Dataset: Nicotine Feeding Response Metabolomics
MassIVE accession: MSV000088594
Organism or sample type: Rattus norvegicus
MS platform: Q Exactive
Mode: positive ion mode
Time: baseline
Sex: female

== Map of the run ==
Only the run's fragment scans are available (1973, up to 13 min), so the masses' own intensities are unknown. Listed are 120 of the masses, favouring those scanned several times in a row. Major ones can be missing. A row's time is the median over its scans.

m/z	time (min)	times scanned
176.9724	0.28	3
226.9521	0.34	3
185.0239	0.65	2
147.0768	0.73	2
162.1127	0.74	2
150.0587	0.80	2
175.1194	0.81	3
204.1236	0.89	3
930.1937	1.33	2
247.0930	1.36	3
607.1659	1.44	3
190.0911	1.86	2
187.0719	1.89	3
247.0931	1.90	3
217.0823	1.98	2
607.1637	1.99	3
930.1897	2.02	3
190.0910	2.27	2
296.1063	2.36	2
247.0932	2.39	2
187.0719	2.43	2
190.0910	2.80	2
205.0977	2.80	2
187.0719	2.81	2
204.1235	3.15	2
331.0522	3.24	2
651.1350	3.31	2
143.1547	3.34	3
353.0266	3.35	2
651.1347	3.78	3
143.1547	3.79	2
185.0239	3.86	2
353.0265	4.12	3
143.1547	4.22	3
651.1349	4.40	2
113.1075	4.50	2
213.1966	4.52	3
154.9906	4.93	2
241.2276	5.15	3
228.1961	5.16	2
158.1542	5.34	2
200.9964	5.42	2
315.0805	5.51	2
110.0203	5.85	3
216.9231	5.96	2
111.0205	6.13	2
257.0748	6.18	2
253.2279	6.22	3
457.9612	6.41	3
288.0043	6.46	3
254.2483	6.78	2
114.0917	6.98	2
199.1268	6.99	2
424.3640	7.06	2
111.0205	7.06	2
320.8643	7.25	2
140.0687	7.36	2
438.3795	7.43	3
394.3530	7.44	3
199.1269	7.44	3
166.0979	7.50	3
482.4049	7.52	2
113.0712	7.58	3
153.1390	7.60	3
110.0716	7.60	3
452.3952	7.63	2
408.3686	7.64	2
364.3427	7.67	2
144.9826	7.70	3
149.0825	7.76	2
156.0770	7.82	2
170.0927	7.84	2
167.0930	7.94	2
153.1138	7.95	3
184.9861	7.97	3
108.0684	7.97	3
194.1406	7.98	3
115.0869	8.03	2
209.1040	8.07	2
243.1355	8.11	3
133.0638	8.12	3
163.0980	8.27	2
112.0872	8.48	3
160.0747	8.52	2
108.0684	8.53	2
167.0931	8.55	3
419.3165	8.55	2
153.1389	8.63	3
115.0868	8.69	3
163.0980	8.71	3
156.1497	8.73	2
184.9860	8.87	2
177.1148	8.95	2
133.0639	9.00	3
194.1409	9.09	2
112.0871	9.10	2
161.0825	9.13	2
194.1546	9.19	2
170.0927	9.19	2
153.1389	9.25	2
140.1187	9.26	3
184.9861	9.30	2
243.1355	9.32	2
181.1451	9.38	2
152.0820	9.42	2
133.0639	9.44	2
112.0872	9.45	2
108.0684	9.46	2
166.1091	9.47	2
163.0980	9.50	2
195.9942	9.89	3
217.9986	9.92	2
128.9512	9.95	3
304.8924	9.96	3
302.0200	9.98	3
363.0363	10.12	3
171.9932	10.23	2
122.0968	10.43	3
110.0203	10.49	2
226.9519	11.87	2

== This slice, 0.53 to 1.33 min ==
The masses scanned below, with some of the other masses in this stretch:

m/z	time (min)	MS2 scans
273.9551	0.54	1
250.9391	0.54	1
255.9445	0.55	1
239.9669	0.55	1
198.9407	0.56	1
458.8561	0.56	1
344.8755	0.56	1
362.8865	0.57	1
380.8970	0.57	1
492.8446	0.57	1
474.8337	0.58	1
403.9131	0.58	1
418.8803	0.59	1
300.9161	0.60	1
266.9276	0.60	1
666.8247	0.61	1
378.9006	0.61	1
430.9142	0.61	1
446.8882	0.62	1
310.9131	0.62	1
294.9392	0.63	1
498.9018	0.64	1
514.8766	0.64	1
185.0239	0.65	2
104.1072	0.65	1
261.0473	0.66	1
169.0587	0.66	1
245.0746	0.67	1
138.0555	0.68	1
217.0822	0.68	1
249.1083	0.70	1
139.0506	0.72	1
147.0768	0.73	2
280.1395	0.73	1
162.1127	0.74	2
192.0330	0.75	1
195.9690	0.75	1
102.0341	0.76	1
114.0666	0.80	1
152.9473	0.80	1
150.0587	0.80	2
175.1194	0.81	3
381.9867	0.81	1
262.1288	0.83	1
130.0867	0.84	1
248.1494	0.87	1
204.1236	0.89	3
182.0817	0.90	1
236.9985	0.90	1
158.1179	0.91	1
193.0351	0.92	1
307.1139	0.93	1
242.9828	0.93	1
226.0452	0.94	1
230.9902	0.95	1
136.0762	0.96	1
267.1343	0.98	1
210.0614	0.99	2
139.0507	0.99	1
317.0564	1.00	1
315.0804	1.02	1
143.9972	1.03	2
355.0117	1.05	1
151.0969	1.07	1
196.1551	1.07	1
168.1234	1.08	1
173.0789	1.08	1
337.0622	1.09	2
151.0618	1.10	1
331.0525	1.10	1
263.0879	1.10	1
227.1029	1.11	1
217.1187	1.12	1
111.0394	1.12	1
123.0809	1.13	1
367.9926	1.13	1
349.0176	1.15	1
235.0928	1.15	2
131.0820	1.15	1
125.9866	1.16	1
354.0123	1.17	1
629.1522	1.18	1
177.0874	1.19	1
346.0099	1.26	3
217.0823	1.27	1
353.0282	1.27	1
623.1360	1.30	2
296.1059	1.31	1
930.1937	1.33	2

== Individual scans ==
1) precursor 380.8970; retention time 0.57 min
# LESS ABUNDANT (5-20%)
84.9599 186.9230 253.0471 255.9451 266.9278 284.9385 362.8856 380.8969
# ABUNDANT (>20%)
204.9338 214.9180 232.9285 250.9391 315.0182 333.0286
Reads as inorganic or metal-containing ion.

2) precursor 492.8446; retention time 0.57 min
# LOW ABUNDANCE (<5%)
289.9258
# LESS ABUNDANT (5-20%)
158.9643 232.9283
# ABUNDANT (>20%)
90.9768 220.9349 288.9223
Reads as inorganic or metal-containing ion.

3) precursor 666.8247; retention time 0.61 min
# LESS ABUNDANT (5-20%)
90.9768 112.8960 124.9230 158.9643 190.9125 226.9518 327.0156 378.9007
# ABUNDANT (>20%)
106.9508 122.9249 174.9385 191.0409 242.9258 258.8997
Reads as inorganic or metal-containing ion.

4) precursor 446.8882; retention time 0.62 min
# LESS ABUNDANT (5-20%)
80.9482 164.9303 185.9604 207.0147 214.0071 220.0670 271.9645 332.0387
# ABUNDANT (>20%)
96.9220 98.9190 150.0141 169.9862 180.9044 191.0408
Reads as inorganic or metal-containing ion.

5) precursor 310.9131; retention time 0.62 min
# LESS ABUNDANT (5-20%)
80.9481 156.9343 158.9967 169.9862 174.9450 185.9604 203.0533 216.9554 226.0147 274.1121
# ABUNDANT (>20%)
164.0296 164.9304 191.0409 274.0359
Reads as inorganic or metal-containing ion. A better scan would help confirm this.

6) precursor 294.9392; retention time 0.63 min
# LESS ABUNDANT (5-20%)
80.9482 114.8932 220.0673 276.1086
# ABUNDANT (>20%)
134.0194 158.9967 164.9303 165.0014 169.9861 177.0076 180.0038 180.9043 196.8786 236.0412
Reads as salt cluster ion. A better scan would help confirm this.

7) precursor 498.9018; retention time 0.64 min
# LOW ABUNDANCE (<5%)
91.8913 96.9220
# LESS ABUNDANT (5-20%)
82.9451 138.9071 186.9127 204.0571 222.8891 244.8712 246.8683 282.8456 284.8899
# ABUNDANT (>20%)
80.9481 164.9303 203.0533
Reads as salt cluster ion.

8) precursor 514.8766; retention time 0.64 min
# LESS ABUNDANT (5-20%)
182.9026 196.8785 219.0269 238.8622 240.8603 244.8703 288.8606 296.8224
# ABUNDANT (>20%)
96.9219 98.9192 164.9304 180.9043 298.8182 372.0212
Reads as inorganic or metal-containing ion.

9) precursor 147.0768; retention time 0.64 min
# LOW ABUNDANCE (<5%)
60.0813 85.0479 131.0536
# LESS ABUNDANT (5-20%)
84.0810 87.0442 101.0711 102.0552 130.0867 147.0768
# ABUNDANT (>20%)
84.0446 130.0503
Neutral losses: H3N (ammonia) to 130.0503, CH2O2 (formic acid (or H2O + CO)) to 101.0711. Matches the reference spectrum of Glutamine. Formula C5H10N2O3, ion [M+H]+, structure N=C(O)CCC(N)C(=O)O. Compound class: Organic acids and derivatives > Carboxylic acids and derivatives.

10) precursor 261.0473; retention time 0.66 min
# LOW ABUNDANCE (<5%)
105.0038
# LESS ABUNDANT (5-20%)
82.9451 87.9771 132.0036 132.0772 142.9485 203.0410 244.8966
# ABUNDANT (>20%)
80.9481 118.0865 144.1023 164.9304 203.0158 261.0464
No confident match or formula.

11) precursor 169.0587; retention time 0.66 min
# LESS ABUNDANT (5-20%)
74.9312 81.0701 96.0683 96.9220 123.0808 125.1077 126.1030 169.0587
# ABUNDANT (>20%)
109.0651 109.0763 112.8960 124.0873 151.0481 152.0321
Elutes with scan 9, and together they fit one molecule, C5H10N2O3, as [M+H]+ there and [M+Na]+ here. So this ion is probably C5H10N2NaO3+.

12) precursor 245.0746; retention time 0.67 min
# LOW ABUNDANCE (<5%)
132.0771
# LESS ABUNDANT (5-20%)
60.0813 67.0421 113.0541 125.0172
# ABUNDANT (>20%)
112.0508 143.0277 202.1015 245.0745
The ion is C7H14N2NaO6+. Another ion of the same compound would help confirm this.

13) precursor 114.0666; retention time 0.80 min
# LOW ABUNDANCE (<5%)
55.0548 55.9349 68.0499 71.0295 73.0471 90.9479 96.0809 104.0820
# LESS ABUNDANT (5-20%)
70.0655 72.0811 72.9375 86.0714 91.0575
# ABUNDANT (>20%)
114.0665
Tentative composition C4H8N3O+.

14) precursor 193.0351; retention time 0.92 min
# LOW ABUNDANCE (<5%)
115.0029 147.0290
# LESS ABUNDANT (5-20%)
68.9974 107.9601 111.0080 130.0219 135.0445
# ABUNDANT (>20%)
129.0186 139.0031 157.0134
Neutral losses: H4O2 (two waters) to 157.0134. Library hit: Citric acid; C6H8O7; [M+H]+; O=C(O)CC(O)(CC(=O)O)C(=O)O. Class: Organic acids and derivatives > Carboxylic acids and derivatives.

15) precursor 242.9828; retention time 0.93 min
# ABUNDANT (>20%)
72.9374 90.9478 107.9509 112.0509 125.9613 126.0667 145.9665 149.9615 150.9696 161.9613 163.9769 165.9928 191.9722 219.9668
Reads as inorganic or metal-containing ion.

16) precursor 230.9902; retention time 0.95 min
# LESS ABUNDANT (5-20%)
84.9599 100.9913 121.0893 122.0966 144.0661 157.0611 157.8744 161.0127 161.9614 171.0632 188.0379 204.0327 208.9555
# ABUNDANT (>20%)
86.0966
Appears at about the same time as scan 14, and together they fit one molecule, C6H8O7, as [M+H]+ there and [M+K]+ here. Going by this scan only: Unassigned.

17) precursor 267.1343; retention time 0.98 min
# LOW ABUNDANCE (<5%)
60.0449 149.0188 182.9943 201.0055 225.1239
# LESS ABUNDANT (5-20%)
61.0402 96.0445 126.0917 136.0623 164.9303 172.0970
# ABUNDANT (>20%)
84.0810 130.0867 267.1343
Assigned ions: 172.0970 C8H14NO3+, 130.0867 C6H12NO2+, 126.0917 C7H12NO+, 96.0445 C5H6NO+, 84.0810 C5H10N+, 60.0449 C2H6NO+. Tentative composition C13H19N2O4+.
Ranked candidates for C13H19N2O4 [M]+:
- CC(=O)NC(CCCC[n+]1cccc(O)c1)C(=O)O (in silico), p=0.22
- other, p=0.78

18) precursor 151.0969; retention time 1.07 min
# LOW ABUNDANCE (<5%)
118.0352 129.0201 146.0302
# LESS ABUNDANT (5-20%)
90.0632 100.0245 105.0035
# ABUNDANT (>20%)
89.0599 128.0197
[M+H]+ of C6H14O4, probably Triethylene glycol, OCCOCCOCCO.
Ranked candidates for C6H14O4 [M+H]+:
- Triethylene glycol, OCCOCCOCCO, p=0.79
- other, p=0.21

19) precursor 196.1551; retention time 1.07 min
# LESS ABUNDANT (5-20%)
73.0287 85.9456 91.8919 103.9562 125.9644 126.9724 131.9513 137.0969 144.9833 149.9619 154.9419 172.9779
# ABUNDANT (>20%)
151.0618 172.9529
Unknown.

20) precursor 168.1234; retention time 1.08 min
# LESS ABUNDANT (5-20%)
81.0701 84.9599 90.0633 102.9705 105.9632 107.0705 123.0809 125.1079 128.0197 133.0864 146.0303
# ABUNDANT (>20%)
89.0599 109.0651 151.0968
Appears at about the same time as scan 18, and the two masses fit one molecule, C6H14O4, as [M+H]+ there and [M+NH4]+ here. Fragment formulas: 151.0968 C6H15O4+, 133.0864 C6H13O3+, 107.0705 C4H11O3+, 89.0599 C4H9O2+. [M+NH4]+ of C6H14O4, probably Triethylene glycol, OCCOCCOCCO.
Ranked candidates for C6H14O4 [M+NH4]+:
- Triethylene glycol, OCCOCCOCCO, p=0.80
- other, p=0.20

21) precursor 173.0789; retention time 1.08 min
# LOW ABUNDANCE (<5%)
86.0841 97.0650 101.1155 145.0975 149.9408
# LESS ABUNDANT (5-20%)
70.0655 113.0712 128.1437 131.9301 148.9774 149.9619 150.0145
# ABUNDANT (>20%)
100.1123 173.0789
Appears at about the same time as scan 18, and together they fit one molecule, C6H14O4, as [M+H]+ there and [M+Na]+ here. From this scan alone: Low-mass fragments fit 113.0712 C5H9N2O+, 70.0655 C4H8N+. Possible markers: 70.0655 (proline immonium).

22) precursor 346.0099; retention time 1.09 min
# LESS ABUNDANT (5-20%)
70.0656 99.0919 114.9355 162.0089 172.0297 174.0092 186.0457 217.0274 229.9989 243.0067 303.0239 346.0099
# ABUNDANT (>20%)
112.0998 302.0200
Precursor loses CO2 to 302.0200. Low-mass fragments fit 99.0919 C5H11N2+, 70.0656 C4H8N+. Possible markers: 70.0656 (proline immonium).

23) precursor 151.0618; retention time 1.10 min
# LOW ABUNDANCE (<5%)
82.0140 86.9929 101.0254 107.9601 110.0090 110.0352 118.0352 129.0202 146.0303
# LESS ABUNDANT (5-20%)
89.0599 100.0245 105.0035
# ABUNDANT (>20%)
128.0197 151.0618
Tentative composition C5H12NO2S+. What was isolated is the M+1 isotope of that ion.

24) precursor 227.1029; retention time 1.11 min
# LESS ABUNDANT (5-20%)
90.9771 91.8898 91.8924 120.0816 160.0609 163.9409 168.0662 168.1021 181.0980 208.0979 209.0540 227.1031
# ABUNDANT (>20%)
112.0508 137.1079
Tentative composition C10H15N2O4+. Another ion of the same compound would help confirm this.

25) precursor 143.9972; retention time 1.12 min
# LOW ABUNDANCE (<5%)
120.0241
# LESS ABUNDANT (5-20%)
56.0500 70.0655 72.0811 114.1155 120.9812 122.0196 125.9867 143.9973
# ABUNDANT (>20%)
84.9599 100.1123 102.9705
Unknown.

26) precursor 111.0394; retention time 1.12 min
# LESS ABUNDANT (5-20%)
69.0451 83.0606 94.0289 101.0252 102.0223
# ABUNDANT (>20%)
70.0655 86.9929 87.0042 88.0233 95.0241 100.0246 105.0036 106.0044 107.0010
No confident match or formula.

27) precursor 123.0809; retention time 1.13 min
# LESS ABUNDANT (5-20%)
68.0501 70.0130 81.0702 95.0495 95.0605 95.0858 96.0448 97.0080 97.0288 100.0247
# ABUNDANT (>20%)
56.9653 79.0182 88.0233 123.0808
Peaks explained: 95.0858 C7H11+, 95.0495 C6H7O+, 81.0702 C6H9+, 79.0182 C5H3O+. Ion C8H11O+, likely [M+H]+ of C8H10O; structure open.

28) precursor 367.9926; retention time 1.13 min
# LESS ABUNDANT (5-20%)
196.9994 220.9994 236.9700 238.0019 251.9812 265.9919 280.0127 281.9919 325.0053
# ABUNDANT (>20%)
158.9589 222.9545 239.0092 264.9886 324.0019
Reads as metal adduct ion.

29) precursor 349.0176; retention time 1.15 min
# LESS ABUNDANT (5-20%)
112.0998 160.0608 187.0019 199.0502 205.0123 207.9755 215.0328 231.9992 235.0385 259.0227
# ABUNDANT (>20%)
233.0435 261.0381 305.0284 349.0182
Precursor loses CO2 to 305.0284.

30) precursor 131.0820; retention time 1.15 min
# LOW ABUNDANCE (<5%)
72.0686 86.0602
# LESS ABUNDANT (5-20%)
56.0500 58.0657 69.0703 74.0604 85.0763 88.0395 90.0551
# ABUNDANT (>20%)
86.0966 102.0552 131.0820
Peaks explained: 102.0552 C4H8NO2+, 90.0551 C3H8NO2+. Ion C5H11N2O2+, likely [M+H]+ of C5H10N2O2; structure open.

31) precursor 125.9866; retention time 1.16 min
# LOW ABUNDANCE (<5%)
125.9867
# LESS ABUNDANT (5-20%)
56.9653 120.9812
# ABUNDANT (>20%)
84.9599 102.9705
Reads as calcium adduct ion (CaC3H4NO2+).

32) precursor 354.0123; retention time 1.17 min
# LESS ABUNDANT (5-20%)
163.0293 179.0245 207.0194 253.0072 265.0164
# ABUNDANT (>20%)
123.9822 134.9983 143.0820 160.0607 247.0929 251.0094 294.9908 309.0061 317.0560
Reads as iron adduct ion (FeC10H15N2O7Na+).

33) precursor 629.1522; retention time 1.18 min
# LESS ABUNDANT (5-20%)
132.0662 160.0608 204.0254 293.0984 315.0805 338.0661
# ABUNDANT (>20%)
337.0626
Low-mass fragments fit 160.0608 C6H10NO4+, 132.0662 C5H10NO3+.

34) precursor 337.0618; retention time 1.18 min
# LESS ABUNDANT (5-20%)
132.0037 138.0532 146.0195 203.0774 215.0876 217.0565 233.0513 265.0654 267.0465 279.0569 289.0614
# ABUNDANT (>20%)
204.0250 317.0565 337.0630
Precursor loses HF to 317.0565.

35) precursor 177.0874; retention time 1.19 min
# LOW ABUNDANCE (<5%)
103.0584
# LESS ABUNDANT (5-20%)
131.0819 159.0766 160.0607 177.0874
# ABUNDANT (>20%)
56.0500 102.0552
[M+H]+ of C6H12N2O4, probably Ethylenediaminediacetic acid, O=C(O)CNCCNCC(=O)O.
Ranked candidates for C6H12N2O4 [M+H]+:
- Ethylenediaminediacetic acid, O=C(O)CNCCNCC(=O)O, p=0.72
- 2-[2-aminoethyl(carboxymethyl)amino]acetic acid, NCCN(CC(=O)O)CC(=O)O, p=0.11
- other, p=0.17

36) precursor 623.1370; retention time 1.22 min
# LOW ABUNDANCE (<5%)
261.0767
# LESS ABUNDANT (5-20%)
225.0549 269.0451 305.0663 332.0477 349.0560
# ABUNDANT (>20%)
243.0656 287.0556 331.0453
Candidate ion formulas, none certain: C26H27N2O16+, score 0.21.

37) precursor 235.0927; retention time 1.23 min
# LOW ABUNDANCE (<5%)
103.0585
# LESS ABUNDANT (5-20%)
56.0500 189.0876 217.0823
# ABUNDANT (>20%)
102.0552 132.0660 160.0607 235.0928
Fragment formulas: 217.0823 C8H13N2O5+, 189.0876 C7H13N2O4+, 160.0607 C6H10NO4+, 132.0660 C5H10NO3+, 102.0552 C4H8NO2+, 56.0500 C3H6N+. [M+H]+ of C8H14N2O6, probably Ethylenediaminetriacetic acid, O=C(O)CNCCN(CC(=O)O)CC(=O)O. Class: Carboxylic acids and derivatives.
Ranked candidates for C8H14N2O6 [M+H]+:
- Ethylenediaminetriacetic acid, O=C(O)CNCCN(CC(=O)O)CC(=O)O, p=0.71
- other, p=0.29

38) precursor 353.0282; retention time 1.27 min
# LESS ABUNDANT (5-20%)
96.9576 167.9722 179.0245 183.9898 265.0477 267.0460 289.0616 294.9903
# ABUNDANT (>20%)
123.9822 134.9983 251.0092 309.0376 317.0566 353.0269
Precursor loses CO2 to 309.0376.

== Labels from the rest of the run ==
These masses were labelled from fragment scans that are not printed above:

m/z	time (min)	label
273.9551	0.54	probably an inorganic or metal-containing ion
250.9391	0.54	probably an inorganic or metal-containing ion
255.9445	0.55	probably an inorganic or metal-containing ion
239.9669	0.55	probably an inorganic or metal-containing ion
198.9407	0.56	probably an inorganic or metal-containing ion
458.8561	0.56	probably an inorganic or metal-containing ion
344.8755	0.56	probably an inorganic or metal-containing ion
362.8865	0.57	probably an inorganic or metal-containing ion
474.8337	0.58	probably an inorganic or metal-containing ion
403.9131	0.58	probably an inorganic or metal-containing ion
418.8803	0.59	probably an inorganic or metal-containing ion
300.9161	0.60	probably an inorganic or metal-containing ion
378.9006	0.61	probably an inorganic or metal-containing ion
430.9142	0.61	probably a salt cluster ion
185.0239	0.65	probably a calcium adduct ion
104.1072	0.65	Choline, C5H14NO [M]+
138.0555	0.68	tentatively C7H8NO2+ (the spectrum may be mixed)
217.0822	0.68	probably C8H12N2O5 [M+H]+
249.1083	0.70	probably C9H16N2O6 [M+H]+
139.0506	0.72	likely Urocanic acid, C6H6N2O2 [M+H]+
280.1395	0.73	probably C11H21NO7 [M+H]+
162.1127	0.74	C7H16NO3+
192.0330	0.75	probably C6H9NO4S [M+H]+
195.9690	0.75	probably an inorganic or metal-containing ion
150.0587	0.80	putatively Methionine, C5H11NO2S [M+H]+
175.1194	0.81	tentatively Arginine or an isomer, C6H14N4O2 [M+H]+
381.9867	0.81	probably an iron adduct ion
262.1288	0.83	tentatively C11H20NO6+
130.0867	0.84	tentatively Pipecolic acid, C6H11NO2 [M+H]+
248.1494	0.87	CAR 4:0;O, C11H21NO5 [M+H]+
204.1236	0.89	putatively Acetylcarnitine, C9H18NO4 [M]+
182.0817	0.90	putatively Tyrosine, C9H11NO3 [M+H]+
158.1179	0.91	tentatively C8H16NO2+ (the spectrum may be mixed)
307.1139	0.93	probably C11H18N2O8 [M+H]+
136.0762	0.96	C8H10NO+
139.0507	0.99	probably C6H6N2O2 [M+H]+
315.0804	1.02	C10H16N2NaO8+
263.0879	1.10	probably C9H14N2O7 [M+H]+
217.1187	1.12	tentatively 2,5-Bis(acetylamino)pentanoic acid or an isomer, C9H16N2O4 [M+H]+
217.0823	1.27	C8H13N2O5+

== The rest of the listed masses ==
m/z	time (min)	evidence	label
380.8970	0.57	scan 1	probably an inorganic or metal-containing ion
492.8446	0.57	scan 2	probably an inorganic or metal-containing ion
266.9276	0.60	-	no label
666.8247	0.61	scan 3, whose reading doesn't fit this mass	no label
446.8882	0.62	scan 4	probably an inorganic or metal-containing ion
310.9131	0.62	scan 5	probably an inorganic or metal-containing ion
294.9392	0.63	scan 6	probably a salt cluster ion
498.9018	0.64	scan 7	probably a salt cluster ion
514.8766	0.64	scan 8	probably an inorganic or metal-containing ion
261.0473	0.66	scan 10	no label
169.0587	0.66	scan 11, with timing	probably [M+Na]+ of the molecule that gives 147.0768 (putatively Glutamine)
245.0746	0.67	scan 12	probably C7H14N2NaO6+
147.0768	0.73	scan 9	putatively Glutamine, C5H10N2O3 [M+H]+
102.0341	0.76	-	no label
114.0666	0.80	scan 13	tentatively C4H8N3O+
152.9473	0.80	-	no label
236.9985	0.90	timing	probably [M+2Na-H]+ of the molecule that gives 193.0351 (putatively Citric acid)
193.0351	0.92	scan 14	putatively Citric acid, C6H8O7 [M+H]+
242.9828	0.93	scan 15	probably an inorganic or metal-containing ion
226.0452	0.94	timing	probably [M+2Na-H]+ of the molecule that gives 182.0817 (putatively Tyrosine)
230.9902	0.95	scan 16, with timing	probably [M+K]+ of the molecule that gives 193.0351 (putatively Citric acid)
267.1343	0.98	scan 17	tentatively C13H19N2O4+
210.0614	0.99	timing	probably [M+NH4]+ of the molecule that gives 193.0351 (putatively Citric acid)
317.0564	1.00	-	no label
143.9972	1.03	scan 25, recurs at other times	no label (perhaps background, or a peak's tail)
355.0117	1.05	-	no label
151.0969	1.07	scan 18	likely Triethylene glycol, C6H14O4 [M+H]+, usually a lab contaminant
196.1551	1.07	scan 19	no label
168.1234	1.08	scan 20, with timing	probably [M+NH4]+ of the molecule that gives 151.0969 (likely Triethylene glycol), usually a lab contaminant
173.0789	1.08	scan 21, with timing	probably [M+Na]+ of the molecule that gives 151.0969 (likely Triethylene glycol), usually a lab contaminant
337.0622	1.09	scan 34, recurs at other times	no label (perhaps background, or a peak's tail)
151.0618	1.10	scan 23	perhaps an isotope peak of C5H12NO2S+
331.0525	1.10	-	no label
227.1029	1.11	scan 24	tentatively C10H15N2O4+
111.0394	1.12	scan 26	no label
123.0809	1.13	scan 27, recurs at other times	probably C8H10O [M+H]+ (perhaps background, or a peak's tail)
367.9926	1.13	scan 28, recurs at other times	probably a metal adduct ion (perhaps background, or a peak's tail)
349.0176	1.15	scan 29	no label
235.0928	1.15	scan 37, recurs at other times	likely Ethylenediaminetriacetic acid, C8H14N2O6 [M+H]+ (perhaps background, or a peak's tail)
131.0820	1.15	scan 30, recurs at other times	probably C5H10N2O2 [M+H]+ (perhaps background, or a peak's tail)
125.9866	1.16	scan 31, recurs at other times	probably a calcium adduct ion (perhaps background, or a peak's tail)
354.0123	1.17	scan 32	probably an iron adduct ion
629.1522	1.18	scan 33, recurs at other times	no label (perhaps background, or a peak's tail)
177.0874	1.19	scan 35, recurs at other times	likely Ethylenediaminediacetic acid, C6H12N2O4 [M+H]+ (perhaps background, or a peak's tail)
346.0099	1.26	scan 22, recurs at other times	no label (perhaps background, or a peak's tail)
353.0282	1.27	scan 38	no label
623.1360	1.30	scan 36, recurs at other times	no label (perhaps background, or a peak's tail)
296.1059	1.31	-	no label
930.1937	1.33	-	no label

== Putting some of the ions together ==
- At 0.73 min, 2 masses probably come from one molecule, putatively Glutamine (C5H10N2O3): 147.0768 [M+H]+ and 169.0587 [M+Na]+.
- At 0.90 min, 2 masses probably come from one molecule, putatively Tyrosine (C9H11NO3): 182.0817 [M+H]+ and 226.0452 [M+2Na-H]+.
- At 0.92 min, 4 masses probably come from one molecule, putatively Citric acid (C6H8O7): 193.0351 [M+H]+, 210.0614 [M+NH4]+, 230.9902 [M+K]+ and 236.9985 [M+2Na-H]+.
- At 1.07 min, 3 masses probably come from one molecule, likely Triethylene glycol (C6H14O4), usually a lab contaminant: 151.0969 [M+H]+, 173.0789 [M+Na]+ and 168.1234 [M+NH4]+.